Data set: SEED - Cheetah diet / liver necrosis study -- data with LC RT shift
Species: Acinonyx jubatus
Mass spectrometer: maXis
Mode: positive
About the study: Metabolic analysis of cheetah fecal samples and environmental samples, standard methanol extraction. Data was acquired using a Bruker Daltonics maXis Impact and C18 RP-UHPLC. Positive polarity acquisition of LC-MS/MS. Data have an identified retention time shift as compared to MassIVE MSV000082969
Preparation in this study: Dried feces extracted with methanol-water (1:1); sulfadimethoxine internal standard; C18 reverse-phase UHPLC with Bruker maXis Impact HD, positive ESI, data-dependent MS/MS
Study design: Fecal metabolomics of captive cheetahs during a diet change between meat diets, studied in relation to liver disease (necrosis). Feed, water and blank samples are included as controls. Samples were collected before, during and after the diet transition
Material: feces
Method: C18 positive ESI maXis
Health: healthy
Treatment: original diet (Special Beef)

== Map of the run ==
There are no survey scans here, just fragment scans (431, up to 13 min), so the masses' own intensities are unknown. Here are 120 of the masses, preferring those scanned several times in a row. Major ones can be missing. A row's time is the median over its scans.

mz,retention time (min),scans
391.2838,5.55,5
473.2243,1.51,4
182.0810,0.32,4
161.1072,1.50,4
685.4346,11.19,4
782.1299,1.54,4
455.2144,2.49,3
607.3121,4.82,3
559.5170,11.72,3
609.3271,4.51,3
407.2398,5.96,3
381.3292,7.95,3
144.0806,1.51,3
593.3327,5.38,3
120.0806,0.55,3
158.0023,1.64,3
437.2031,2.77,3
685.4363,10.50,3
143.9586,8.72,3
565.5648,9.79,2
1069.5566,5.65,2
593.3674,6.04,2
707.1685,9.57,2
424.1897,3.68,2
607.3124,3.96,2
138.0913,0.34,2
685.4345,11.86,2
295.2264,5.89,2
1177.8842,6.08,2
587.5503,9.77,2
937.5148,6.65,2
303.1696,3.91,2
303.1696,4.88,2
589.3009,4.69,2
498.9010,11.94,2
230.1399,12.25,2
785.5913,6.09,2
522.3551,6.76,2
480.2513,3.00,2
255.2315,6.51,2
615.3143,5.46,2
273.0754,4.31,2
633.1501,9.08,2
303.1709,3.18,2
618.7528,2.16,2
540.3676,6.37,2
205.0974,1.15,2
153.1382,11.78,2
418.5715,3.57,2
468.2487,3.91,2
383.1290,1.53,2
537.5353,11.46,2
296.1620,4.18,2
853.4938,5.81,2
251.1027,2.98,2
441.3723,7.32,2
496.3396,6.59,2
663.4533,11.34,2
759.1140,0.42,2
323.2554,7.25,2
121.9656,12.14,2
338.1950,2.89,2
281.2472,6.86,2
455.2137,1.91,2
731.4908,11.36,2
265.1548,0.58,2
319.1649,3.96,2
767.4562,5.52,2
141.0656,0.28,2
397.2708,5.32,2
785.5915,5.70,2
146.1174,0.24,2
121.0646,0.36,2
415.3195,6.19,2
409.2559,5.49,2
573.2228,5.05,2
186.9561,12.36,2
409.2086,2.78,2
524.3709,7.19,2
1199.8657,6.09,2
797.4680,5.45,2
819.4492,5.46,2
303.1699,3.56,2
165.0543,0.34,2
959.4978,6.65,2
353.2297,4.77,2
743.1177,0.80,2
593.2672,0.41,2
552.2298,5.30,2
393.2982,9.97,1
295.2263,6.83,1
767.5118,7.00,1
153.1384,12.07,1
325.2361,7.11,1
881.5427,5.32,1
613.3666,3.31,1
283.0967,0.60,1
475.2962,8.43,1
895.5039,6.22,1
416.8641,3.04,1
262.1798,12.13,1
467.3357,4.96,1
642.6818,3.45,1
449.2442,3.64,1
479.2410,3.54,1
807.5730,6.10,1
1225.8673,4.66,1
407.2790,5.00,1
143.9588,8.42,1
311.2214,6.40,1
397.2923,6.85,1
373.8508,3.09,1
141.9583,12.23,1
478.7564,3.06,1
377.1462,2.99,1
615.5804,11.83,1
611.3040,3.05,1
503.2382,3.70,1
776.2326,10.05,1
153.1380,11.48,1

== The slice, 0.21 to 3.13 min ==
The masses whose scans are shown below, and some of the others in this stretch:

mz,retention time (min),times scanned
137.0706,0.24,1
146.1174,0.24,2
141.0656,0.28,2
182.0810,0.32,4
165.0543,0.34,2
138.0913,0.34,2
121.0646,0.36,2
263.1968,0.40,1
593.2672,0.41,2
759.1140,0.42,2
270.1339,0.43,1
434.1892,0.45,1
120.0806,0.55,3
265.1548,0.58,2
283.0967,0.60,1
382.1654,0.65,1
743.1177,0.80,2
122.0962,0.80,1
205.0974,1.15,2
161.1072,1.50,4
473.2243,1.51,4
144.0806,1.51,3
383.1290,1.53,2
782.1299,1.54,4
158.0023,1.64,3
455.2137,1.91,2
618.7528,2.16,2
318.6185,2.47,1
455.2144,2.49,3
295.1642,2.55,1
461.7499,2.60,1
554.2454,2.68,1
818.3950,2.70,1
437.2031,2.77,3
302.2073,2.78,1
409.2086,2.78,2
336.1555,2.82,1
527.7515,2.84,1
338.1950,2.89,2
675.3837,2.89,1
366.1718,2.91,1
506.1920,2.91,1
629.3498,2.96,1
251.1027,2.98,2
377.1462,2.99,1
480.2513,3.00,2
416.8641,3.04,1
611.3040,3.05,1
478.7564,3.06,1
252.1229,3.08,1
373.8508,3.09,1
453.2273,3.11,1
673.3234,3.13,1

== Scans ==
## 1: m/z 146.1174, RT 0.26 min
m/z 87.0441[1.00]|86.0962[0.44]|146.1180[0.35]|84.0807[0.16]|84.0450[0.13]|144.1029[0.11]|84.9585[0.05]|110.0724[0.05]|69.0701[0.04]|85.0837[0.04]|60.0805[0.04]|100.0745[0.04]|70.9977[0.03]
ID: Composition C7H16NO2+; not identified further.
Fragment ions:
- 69.0701: C5H9+ loss of C2H7NO2
- 84.0450: C4H6NO+
- 84.0807: C5H10N+ loss of C2H6O2
- 86.0962: C5H12N+ loss of C2H4O2
- 87.0441: C4H7O2+ loss of C3H9N
- 146.1180: C7H16NO2+ (precursor)

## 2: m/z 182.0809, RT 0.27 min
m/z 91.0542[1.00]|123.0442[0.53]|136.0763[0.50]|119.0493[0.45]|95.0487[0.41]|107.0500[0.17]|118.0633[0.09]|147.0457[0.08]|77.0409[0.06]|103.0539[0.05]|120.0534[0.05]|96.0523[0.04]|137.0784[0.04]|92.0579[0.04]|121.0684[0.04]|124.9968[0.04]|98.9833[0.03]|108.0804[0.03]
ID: Level 2: Tyrosine | C9H11NO3 | [M+H]+ | NC(Cc1ccc(O)cc1)C(=O)O. Class: Organic acids and derivatives / Carboxylic acids and derivatives.
Fragment ions:
- 91.0542: C7H7+ benzyl/tropylium
- 95.0487: C6H7O+ from *c1ccc(O)cc1
- 119.0493: C8H7O+ loss of CH5NO2
- 123.0442: C7H7O2+ loss of C2H5NO
- 136.0763: C8H10NO+ tyrosine immonium

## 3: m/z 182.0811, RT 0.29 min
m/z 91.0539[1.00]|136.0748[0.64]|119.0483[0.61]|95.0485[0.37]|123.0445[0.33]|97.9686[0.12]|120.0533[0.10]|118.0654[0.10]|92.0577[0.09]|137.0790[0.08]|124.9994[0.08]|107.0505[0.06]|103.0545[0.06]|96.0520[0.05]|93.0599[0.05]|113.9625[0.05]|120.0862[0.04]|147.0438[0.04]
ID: Tyrosine, C9H11NO3, [M+H]+, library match (level 2). SMILES NC(Cc1ccc(O)cc1)C(=O)O The spectrum does not separate it from 3-Hydroxyphenylalanine (NC(Cc1cccc(O)c1)C(=O)O). Compound class: Organic acids and derivatives > Carboxylic acids and derivatives.
Fragment ions:
- 91.0539: C7H7+ loss of C2H5NO3
- 95.0485: C6H7O+ loss of C3H5NO2
- 103.0545: C8H7+ loss of CH5NO3
- 118.0654: C8H8N+ loss of CH2O2 + H2O
- 119.0483: C8H7O+ loss of CH5NO2
- 123.0445: C7H7O2+ loss of C2H5NO
- 136.0748: C8H10NO+ loss of CH2O2
- 147.0438: C9H7O2+ loss of H2O + NH3

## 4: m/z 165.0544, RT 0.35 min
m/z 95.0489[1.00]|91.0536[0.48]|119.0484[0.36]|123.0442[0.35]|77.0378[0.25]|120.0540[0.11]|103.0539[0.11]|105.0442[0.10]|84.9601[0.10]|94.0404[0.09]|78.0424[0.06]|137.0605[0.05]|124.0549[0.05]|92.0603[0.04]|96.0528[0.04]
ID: Composition C9H9O3+; not identified further.
Fragment ions:
- 77.0378: C6H5+ loss of C3H4O3
- 91.0536: C7H7+ loss of C2H2O3
- 95.0489: C6H7O+ loss of C3H2O2
- 103.0539: C8H7+ loss of CH2O3
- 119.0484: C8H7O+ loss of CH2O2
- 123.0442: C7H7O2+ loss of C2H2O

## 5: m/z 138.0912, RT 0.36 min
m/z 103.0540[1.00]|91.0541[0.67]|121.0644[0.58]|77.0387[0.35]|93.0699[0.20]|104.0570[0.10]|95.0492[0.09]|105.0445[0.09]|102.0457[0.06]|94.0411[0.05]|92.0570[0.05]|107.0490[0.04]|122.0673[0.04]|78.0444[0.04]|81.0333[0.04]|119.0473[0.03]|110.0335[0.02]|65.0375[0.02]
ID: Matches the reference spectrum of Tyramine. Formula C8H11NO, ion [M+H]+, structure NCCc1ccc(O)cc1. Class: Benzene and substituted derivatives.
Fragment ions:
- 77.0387: C6H5+ phenyl
- 91.0541: C7H7+ benzyl/tropylium
- 93.0699: C7H9+ loss of CH3NO
- 95.0492: C6H7O+ loss of C2H5N
- 103.0540: C8H7+ loss of H2O + NH3
- 121.0644: C8H9O+ loss of NH3

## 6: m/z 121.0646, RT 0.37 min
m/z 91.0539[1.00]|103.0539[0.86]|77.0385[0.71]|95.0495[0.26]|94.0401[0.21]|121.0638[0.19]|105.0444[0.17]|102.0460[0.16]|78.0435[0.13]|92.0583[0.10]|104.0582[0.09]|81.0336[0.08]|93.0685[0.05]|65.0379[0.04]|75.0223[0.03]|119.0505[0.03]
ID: Elutes with scan 5, and together they fit one molecule, C8H11NO, as [M+H]+ there and [M+H-NH3]+ here. So this ion is probably C8H9O+.
Fragment ions:
- 65.0379: C5H5+ loss of C3H4O
- 77.0385: C6H5+ loss of C2H4O
- 81.0336: C5H5O+ loss of C3H4
- 91.0539: C7H7+ loss of CH2O
- 95.0495: C6H7O+ loss of C2H2
- 102.0460: C8H6+•
- 103.0539: C8H7+ loss of H2O
- 121.0638: C8H9O+ (precursor)

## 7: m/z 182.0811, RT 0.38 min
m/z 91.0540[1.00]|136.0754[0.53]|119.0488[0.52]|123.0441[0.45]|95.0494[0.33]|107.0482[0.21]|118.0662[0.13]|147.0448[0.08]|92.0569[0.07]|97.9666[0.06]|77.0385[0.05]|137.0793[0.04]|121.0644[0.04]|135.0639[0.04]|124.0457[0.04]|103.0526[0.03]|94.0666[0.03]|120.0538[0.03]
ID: Tyrosine, C9H11NO3, [M+H]+, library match (level 2). SMILES c1cc(O)ccc1CC(N)C(=O)O.
Fragment ions:
- 77.0385: C6H5+ phenyl
- 91.0540: C7H7+ benzyl/tropylium
- 95.0494: C6H7O+ from *c1ccc(O)cc1
- 107.0482: C7H7O+ hydroxybenzyl
- 119.0488: C8H7O+ loss of CH5NO2
- 121.0644: C8H9O+ loss of CH3NO2
- 123.0441: C7H7O2+ loss of C2H5NO
- 136.0754: C8H10NO+ tyrosine immonium

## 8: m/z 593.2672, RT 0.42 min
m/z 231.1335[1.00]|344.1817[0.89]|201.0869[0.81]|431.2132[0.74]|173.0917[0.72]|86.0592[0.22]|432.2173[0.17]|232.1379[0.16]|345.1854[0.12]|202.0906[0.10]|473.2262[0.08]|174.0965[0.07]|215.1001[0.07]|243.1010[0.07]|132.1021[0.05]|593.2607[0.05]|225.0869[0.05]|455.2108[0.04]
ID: C24H41N4O13+; most likely C24H40N4O13 as [M+H]+. No structure assigned. Likely class: Carboxylic acids and derivatives.
Candidates for C24H40N4O13 [M+H]+, with the chance of each:
- 0.14 CC(C)C(NC(=O)C1CC(O)CN1C(=O)C1CC(O)CN1C(=O)C(N)COC1OC(CO)C(O)C(O)C1O)C(=O)O (in silico)
- 0.86 other
Fragment ions:
- 86.0592: C4H8NO+
- 132.1021: C6H14NO2+
- 173.0917: C7H13N2O3+
- 201.0869: C8H13N2O4+
- 225.0869: C10H13N2O4+
- 231.1335: C10H19N2O4+
- 243.1010: C15H15O3+
- 344.1817: C15H26N3O6+
- 431.2132: C18H31N4O8+
- 593.2607: C24H41N4O13+ (precursor)

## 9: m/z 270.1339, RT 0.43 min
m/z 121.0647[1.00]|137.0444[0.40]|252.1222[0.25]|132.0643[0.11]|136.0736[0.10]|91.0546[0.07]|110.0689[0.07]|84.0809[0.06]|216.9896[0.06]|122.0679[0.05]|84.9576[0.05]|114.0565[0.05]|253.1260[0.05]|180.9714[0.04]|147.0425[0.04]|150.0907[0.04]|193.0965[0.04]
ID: C13H20NO5+; most likely C13H19NO5 as [M+H]+. No structure assigned. Likely class: Phenols.
Fragment ions:
- 84.0809: C5H10N+
- 91.0546: C7H7+
- 121.0647: C8H9O+
- 132.0643: C5H10NO3+
- 137.0444: C4H9O5+
- 150.0907: C9H12NO+
- 252.1222: C13H18NO4+ loss of H2O

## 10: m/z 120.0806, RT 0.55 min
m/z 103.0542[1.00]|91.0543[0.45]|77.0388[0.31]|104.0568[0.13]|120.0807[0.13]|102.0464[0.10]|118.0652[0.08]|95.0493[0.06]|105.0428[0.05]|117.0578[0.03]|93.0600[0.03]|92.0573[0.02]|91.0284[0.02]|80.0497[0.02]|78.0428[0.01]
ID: Composition C8H10N+; not identified further.
Fragment ions:
- 77.0388: C6H5+ loss of C2H5N
- 91.0543: C7H7+ loss of CH3N
- 103.0542: C8H7+ loss of NH3
- 120.0807: C8H10N+ (precursor)

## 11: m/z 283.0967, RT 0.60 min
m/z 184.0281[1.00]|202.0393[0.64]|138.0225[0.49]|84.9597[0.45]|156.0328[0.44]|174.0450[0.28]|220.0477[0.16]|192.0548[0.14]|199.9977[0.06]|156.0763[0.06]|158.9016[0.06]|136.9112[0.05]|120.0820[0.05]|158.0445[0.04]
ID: Probably not a sample metabolite as such: calcium adduct ion, CaC11H19N2O4+.

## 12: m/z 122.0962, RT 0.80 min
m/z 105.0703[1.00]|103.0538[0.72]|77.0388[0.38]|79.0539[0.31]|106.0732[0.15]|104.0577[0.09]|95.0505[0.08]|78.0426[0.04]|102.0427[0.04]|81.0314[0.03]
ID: Losses from the precursor: NH3 to 105.0703, C2H7N to 77.0388. Ranked ion formulas (unconfirmed): C8H12N+, score 0.51. Under C8H12N+: assigned ions: 105.0703 C8H9+, 79.0539 C6H7+, 77.0388 C6H5+. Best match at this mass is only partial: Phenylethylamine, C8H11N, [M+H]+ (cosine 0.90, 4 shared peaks).

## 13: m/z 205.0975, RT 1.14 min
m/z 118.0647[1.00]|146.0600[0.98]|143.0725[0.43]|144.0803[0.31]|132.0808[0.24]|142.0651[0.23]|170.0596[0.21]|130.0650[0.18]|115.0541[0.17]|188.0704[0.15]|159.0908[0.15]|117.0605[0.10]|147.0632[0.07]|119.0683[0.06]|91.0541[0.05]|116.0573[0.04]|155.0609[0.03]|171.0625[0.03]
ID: Putatively Tryptophan (C11H12N2O2, [M+H]+): NC(Cc1c[nH]c2ccccc12)C(=O)O. (Organoheterocyclic compounds / Indoles and derivatives).
Fragment ions:
- 91.0541: C7H7+
- 115.0541: C9H7+ loss of C2H6N2O2
- 118.0647: C8H8N+ from *c1c[nH]c2ccccc12
- 130.0650: C9H8N+ indolylmethyl (quinolinium)
- 132.0808: C9H10N+ from *Cc1c[nH]c2ccccc12
- 142.0651: C10H8N+ loss of CH5NO2
- 143.0725: C10H9N+•
- 144.0803: C10H10N+ loss of CH3NO2
- 146.0600: C9H8NO+ loss of C2H5NO
- 159.0908: C10H11N2+ tryptophan immonium
- 170.0596: C11H8NO+ loss of H2O + NH3
- 188.0704: C11H10NO2+ loss of NH3

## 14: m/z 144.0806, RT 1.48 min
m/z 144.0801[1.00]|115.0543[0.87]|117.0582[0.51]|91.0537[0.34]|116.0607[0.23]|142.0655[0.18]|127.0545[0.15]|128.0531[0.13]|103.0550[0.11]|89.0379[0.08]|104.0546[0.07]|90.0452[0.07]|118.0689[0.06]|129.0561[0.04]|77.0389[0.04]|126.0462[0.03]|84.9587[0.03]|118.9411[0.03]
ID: Composition C10H10N+; not identified further. Likely class: Indoles and derivatives.
Fragment ions:
- 77.0389: C6H5+ loss of C4H5N
- 89.0379: C7H5+ loss of C3H5N
- 91.0537: C7H7+ loss of C3H3N
- 115.0543: C9H7+ loss of CH3N
- 127.0545: C10H7+ loss of NH3
- 144.0801: C10H10N+ (precursor)

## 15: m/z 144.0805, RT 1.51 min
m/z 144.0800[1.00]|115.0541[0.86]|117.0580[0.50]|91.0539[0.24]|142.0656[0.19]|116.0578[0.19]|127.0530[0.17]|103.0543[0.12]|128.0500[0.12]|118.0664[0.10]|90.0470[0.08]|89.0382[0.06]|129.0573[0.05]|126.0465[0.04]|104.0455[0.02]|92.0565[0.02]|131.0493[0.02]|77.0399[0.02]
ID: Composition C10H10N+; not identified further. Likely class: Indoles and derivatives.
Fragment ions:
- 89.0382: C7H5+ loss of C3H5N
- 91.0539: C7H7+ loss of C3H3N
- 103.0543: C8H7+ loss of C2H3N
- 115.0541: C9H7+ loss of CH3N
- 117.0580: C8H7N+•
- 127.0530: C10H7+ loss of NH3
- 128.0500: C9H6N+ loss of CH4
- 144.0800: C10H10N+ (precursor)

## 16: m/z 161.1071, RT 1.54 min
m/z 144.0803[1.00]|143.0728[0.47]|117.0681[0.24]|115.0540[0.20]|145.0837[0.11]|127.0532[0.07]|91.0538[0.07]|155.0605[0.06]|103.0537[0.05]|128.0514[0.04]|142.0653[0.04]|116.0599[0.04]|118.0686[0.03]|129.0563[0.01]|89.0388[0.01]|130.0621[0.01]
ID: [M+H]+ of C10H12N2, probably Tryptamine, NCCc1c[nH]c2ccccc12.
Candidates for C10H12N2 [M+H]+, with the chance of each:
- 0.83 Tryptamine, NCCc1c[nH]c2ccccc12
- 0.17 other
Fragment ions:
- 91.0538: C7H7+ loss of C3H6N2
- 103.0537: C8H7+ loss of C2H6N2
- 115.0540: C9H7+ loss of CH6N2
- 143.0728: C10H9N+•
- 144.0803: C10H10N+ loss of NH3

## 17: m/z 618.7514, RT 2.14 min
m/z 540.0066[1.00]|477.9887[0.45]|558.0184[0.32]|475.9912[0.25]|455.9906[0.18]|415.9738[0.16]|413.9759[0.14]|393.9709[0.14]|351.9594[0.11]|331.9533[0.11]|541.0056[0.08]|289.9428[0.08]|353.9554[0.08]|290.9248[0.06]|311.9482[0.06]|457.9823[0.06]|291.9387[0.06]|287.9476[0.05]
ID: Likely inorganic or metal-containing ion.

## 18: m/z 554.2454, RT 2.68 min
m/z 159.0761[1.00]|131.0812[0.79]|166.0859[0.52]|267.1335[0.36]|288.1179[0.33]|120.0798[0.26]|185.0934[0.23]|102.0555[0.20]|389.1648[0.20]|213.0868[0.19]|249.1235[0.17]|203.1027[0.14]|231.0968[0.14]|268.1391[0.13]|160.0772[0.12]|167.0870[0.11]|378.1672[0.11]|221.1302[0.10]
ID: Fragments with one fitting formula: 159.0761 C6H11N2O3+, 131.0812 C5H11N2O2+.

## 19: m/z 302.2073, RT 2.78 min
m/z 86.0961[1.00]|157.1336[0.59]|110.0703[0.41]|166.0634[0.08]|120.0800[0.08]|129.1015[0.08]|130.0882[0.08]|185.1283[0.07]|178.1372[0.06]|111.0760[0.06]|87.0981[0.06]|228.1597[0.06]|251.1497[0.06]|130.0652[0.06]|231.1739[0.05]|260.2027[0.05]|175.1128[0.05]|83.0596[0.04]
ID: C14H28N3O4+; most likely C14H27N3O4 as [M+H]+. No structure assigned.
Candidates for C14H27N3O4 [M+H]+, with the chance of each:
- 0.07 Ala-Ile-Val, CCC(C)C(NC(=O)C(C)N)C(=O)NC(C(=O)O)C(C)C
- 0.06 Ala-Leu-Val, CC(C)CC(NC(=O)C(C)N)C(=O)NC(C(=O)O)C(C)C
- 0.87 other
Fragment ions:
- 83.0596: C4H7N2+
- 86.0961: C5H12N+
- 110.0703: C5H8N3+
- 120.0800: C8H10N+
- 129.1015: C6H13N2O+
- 130.0652: C9H8N+
- 157.1336: C8H17N2O+
- 185.1283: C9H17N2O2+
- 228.1597: C12H22NO3+ loss of C2H6N2O

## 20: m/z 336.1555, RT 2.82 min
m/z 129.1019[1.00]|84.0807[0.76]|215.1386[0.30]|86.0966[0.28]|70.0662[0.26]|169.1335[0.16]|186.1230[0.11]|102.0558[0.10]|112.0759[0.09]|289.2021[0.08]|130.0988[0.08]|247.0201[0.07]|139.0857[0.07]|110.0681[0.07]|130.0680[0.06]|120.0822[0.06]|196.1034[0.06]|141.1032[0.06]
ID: Ion formula probably C16H22N3O5+. The call may need more than this one scan.
Candidates for C16H21N3O5 [M+H]+, with the chance of each:
- 0.46 Tyr-Gly-Pro, NC(Cc1ccc(O)cc1)C(=O)NCC(=O)N1CCCC1C(=O)O
- 0.54 other
Fragment ions:
- 84.0807: C5H10N+
- 86.0966: C5H12N+
- 112.0759: C6H10NO+
- 129.1019: C6H13N2O+
- 139.0857: C7H11N2O+
- 169.1335: C9H17N2O+
- 186.1230: C8H16N3O2+
- 215.1386: C10H19N2O3+

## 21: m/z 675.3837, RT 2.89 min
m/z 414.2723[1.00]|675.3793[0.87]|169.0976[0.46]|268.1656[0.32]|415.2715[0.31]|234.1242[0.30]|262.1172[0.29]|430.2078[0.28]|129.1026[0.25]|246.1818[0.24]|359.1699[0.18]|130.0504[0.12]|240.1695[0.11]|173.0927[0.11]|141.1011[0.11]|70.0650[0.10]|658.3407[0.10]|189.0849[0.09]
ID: C32H51N8O8+; most likely C32H50N8O8 as [M+H]+. No structure assigned. Likely class: Carboxylic acids and derivatives.
Candidates for C32H50N8O8 [M+H]+, with the chance of each:
- 0.22 CC(NC(=O)C1CCCN1C(=O)C(Cc1ccccc1)NC(=O)C(N)CC(N)=O)C(=O)NC(C(=O)NC(CCCCN)C(=O)O)C(C)C (in silico)
- 0.78 other
Fragment ions:
- 70.0650: C4H8N+
- 129.1026: C6H13N2O+
- 130.0504: C5H8NO3+
- 141.1011: C7H13N2O+
- 169.0976: C8H13N2O2+
- 234.1242: C14H18O3+•
- 240.1695: C12H22N3O2+
- 262.1172: C13H16N3O3+
- 268.1656: C13H22N3O3+
- 430.2078: C21H28N5O5+
- 675.3793: C32H51N8O8+ (precursor)

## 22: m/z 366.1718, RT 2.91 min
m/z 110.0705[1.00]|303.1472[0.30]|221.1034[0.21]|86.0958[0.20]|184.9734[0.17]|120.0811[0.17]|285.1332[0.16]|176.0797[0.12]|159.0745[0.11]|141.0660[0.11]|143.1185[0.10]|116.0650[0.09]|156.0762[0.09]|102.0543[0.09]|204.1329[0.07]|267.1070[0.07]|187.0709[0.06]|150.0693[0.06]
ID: Fragments with one fitting formula: 156.0762 C6H10N3O2+, 141.0660 C6H9N2O2+, 120.0811 C8H10N+, 110.0705 C5H8N3+, 102.0543 C4H8NO2+, 86.0958 C5H12N+.

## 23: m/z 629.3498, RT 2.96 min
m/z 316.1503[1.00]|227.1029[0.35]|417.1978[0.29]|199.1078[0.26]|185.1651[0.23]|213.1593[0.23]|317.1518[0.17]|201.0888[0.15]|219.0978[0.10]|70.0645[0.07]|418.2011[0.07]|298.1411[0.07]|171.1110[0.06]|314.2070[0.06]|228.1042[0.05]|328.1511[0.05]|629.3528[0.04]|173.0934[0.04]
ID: C28H49N6O10+; most likely C28H48N6O10 as [M+H]+. No structure assigned. Likely class: Polypeptides.
Fragment ions:
- 70.0645: C4H8N+
- 185.1651: C10H21N2O+
- 199.1078: C9H15N2O3+
- 213.1593: C11H21N2O2+
- 314.2070: C15H28N3O4+
- 316.1503: C13H22N3O6+
- 417.1978: C17H29N4O8+
- 629.3528: C28H49N6O10+ (precursor)

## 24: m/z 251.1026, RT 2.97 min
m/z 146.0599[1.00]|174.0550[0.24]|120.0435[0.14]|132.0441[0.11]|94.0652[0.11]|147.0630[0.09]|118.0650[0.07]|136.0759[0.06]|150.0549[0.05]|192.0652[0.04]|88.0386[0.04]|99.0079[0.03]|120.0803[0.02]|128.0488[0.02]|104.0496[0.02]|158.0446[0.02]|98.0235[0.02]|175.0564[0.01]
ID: [M+H]+ of C12H14N2O4; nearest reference CC(=O)NC(CC(=O)c1ccccc1N)C(=O)O, or a close isomer.
Fragment ions:
- 88.0386: C3H6NO2+
- 94.0652: C6H8N+
- 98.0235: C4H4NO2+
- 99.0079: C4H3O3+
- 104.0496: C7H6N+
- 120.0435: C7H6NO+
- 132.0441: C8H6NO+
- 136.0759: C8H10NO+
- 146.0599: C9H8NO+
- 150.0549: C8H8NO2+
- 158.0446: C6H8NO4+ loss of C6H7N
- 174.0550: C10H8NO2+ loss of C2H7NO2
- 192.0652: C10H10NO3+ loss of C2H5NO

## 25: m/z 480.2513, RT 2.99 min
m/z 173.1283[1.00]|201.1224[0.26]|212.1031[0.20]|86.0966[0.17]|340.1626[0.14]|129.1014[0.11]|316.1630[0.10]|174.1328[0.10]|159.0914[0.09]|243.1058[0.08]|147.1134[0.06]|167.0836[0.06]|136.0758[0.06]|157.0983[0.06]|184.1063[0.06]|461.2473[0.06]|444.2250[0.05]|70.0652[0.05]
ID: Fragments with one fitting formula: 173.1283 C8H17N2O2+, 159.0914 C10H11N2+, 136.0758 C8H10NO+, 86.0966 C5H12N+, 70.0652 C4H8N+.

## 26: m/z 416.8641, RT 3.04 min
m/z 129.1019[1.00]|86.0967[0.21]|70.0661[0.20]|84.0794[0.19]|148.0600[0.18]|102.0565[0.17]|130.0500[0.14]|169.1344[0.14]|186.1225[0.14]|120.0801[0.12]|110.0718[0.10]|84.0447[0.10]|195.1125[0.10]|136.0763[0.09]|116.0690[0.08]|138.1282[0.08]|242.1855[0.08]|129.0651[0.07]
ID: Fragments with one fitting formula: 148.0600 C5H10NO4+, 130.0500 C5H8NO3+, 129.1019 C6H13N2O+, 129.0651 C5H9N2O2+, 120.0801 C8H10N+, 86.0967 C5H12N+, 84.0447 C4H6NO+.

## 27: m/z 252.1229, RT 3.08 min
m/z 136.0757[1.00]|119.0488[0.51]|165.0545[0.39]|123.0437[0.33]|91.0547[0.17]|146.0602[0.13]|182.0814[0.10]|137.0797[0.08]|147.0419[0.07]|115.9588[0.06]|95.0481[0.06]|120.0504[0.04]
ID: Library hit: Tyr-C4:0; C13H17NO4; [M+H]+; CCCC(=O)NC(Cc1ccc(O)cc1)C(=O)O.
Fragment ions:
- 91.0547: C7H7+ benzyl/tropylium
- 95.0481: C6H7O+ from *c1ccc(O)cc1
- 119.0488: C8H7O+
- 123.0437: C7H7O2+
- 136.0757: C8H10NO+ tyrosine immonium
- 165.0545: C9H9O3+ from *C(Cc1ccc(O)cc1)C(=O)O
- 182.0814: C9H12NO3+ from *NC(Cc1ccc(O)cc1)C(=O)O

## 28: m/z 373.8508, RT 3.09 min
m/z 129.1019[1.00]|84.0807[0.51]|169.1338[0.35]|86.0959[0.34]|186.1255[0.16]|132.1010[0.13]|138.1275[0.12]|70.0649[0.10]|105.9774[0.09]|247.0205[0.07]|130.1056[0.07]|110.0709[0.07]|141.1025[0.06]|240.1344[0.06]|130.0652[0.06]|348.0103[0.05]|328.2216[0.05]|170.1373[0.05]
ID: Fragments with one fitting formula: 141.1025 C7H13N2O+, 138.1275 C9H16N+, 130.0652 C9H8N+, 129.1019 C6H13N2O+, 110.0709 C5H8N3+, 86.0959 C5H12N+, 84.0807 C5H10N+, 70.0649 C4H8N+.

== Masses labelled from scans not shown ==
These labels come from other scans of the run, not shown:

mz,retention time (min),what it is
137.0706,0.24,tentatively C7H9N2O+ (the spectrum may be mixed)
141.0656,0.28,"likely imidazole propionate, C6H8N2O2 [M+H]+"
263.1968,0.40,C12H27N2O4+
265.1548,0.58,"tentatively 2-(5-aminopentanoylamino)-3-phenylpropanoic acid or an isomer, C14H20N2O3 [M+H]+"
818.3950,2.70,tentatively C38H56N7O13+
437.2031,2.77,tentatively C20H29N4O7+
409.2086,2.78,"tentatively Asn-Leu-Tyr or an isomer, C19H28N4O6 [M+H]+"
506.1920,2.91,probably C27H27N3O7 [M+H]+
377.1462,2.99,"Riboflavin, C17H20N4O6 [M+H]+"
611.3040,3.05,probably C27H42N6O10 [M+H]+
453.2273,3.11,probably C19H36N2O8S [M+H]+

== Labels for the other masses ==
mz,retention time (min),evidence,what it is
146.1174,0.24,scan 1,C7H16NO2+
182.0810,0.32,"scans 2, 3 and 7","putatively Tyrosine, C9H11NO3 [M+H]+"
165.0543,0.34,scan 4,C9H9O3+
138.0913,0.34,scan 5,"putatively Tyramine, C8H11NO [M+H]+"
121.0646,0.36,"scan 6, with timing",probably [M+H-NH3]+ of the molecule that gives 138.0913 (putatively Tyramine)
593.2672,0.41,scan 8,probably C24H40N4O13 [M+H]+
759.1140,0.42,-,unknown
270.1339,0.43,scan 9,probably C13H19NO5 [M+H]+
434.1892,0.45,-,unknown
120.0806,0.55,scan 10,C8H10N+
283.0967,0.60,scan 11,probably a calcium adduct ion
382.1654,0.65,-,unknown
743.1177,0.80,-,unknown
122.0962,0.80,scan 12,unknown
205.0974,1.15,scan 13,"putatively Tryptophan, C11H12N2O2 [M+H]+"
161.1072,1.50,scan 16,"likely Tryptamine, C10H12N2 [M+H]+"
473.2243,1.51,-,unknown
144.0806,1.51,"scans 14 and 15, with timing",probably [M+H-NH3]+ of the molecule that gives 161.1072 (likely Tryptamine)
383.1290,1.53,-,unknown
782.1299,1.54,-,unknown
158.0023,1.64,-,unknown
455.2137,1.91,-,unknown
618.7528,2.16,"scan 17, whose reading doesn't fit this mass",unknown
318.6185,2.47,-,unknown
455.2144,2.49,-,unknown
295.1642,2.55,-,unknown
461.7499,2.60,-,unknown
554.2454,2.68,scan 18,unknown
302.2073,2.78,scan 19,probably C14H27N3O4 [M+H]+
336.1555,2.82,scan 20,tentatively C16H22N3O5+
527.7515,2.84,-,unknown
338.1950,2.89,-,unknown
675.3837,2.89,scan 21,probably C32H50N8O8 [M+H]+
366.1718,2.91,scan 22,unknown
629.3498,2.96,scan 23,probably C28H48N6O10 [M+H]+
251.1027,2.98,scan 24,"tentatively CC(=O)NC(CC(=O)c1ccccc1N)C(=O)O or an isomer, C12H14N2O4 [M+H]+"
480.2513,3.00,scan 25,unknown
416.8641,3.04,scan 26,unknown
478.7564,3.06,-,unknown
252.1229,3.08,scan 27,"putatively Tyr-C4:0, C13H17NO4 [M+H]+"
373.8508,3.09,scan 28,unknown
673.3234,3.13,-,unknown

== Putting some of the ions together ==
- At 0.34 min, 2 masses probably come from one molecule, putatively Tyramine (C8H11NO): 138.0913 [M+H]+ and 121.0646 [M+H-NH3]+.
- At 1.50 min, 2 masses probably come from one molecule, likely Tryptamine (C10H12N2): 161.1072 [M+H]+ and 144.0806 [M+H-NH3]+.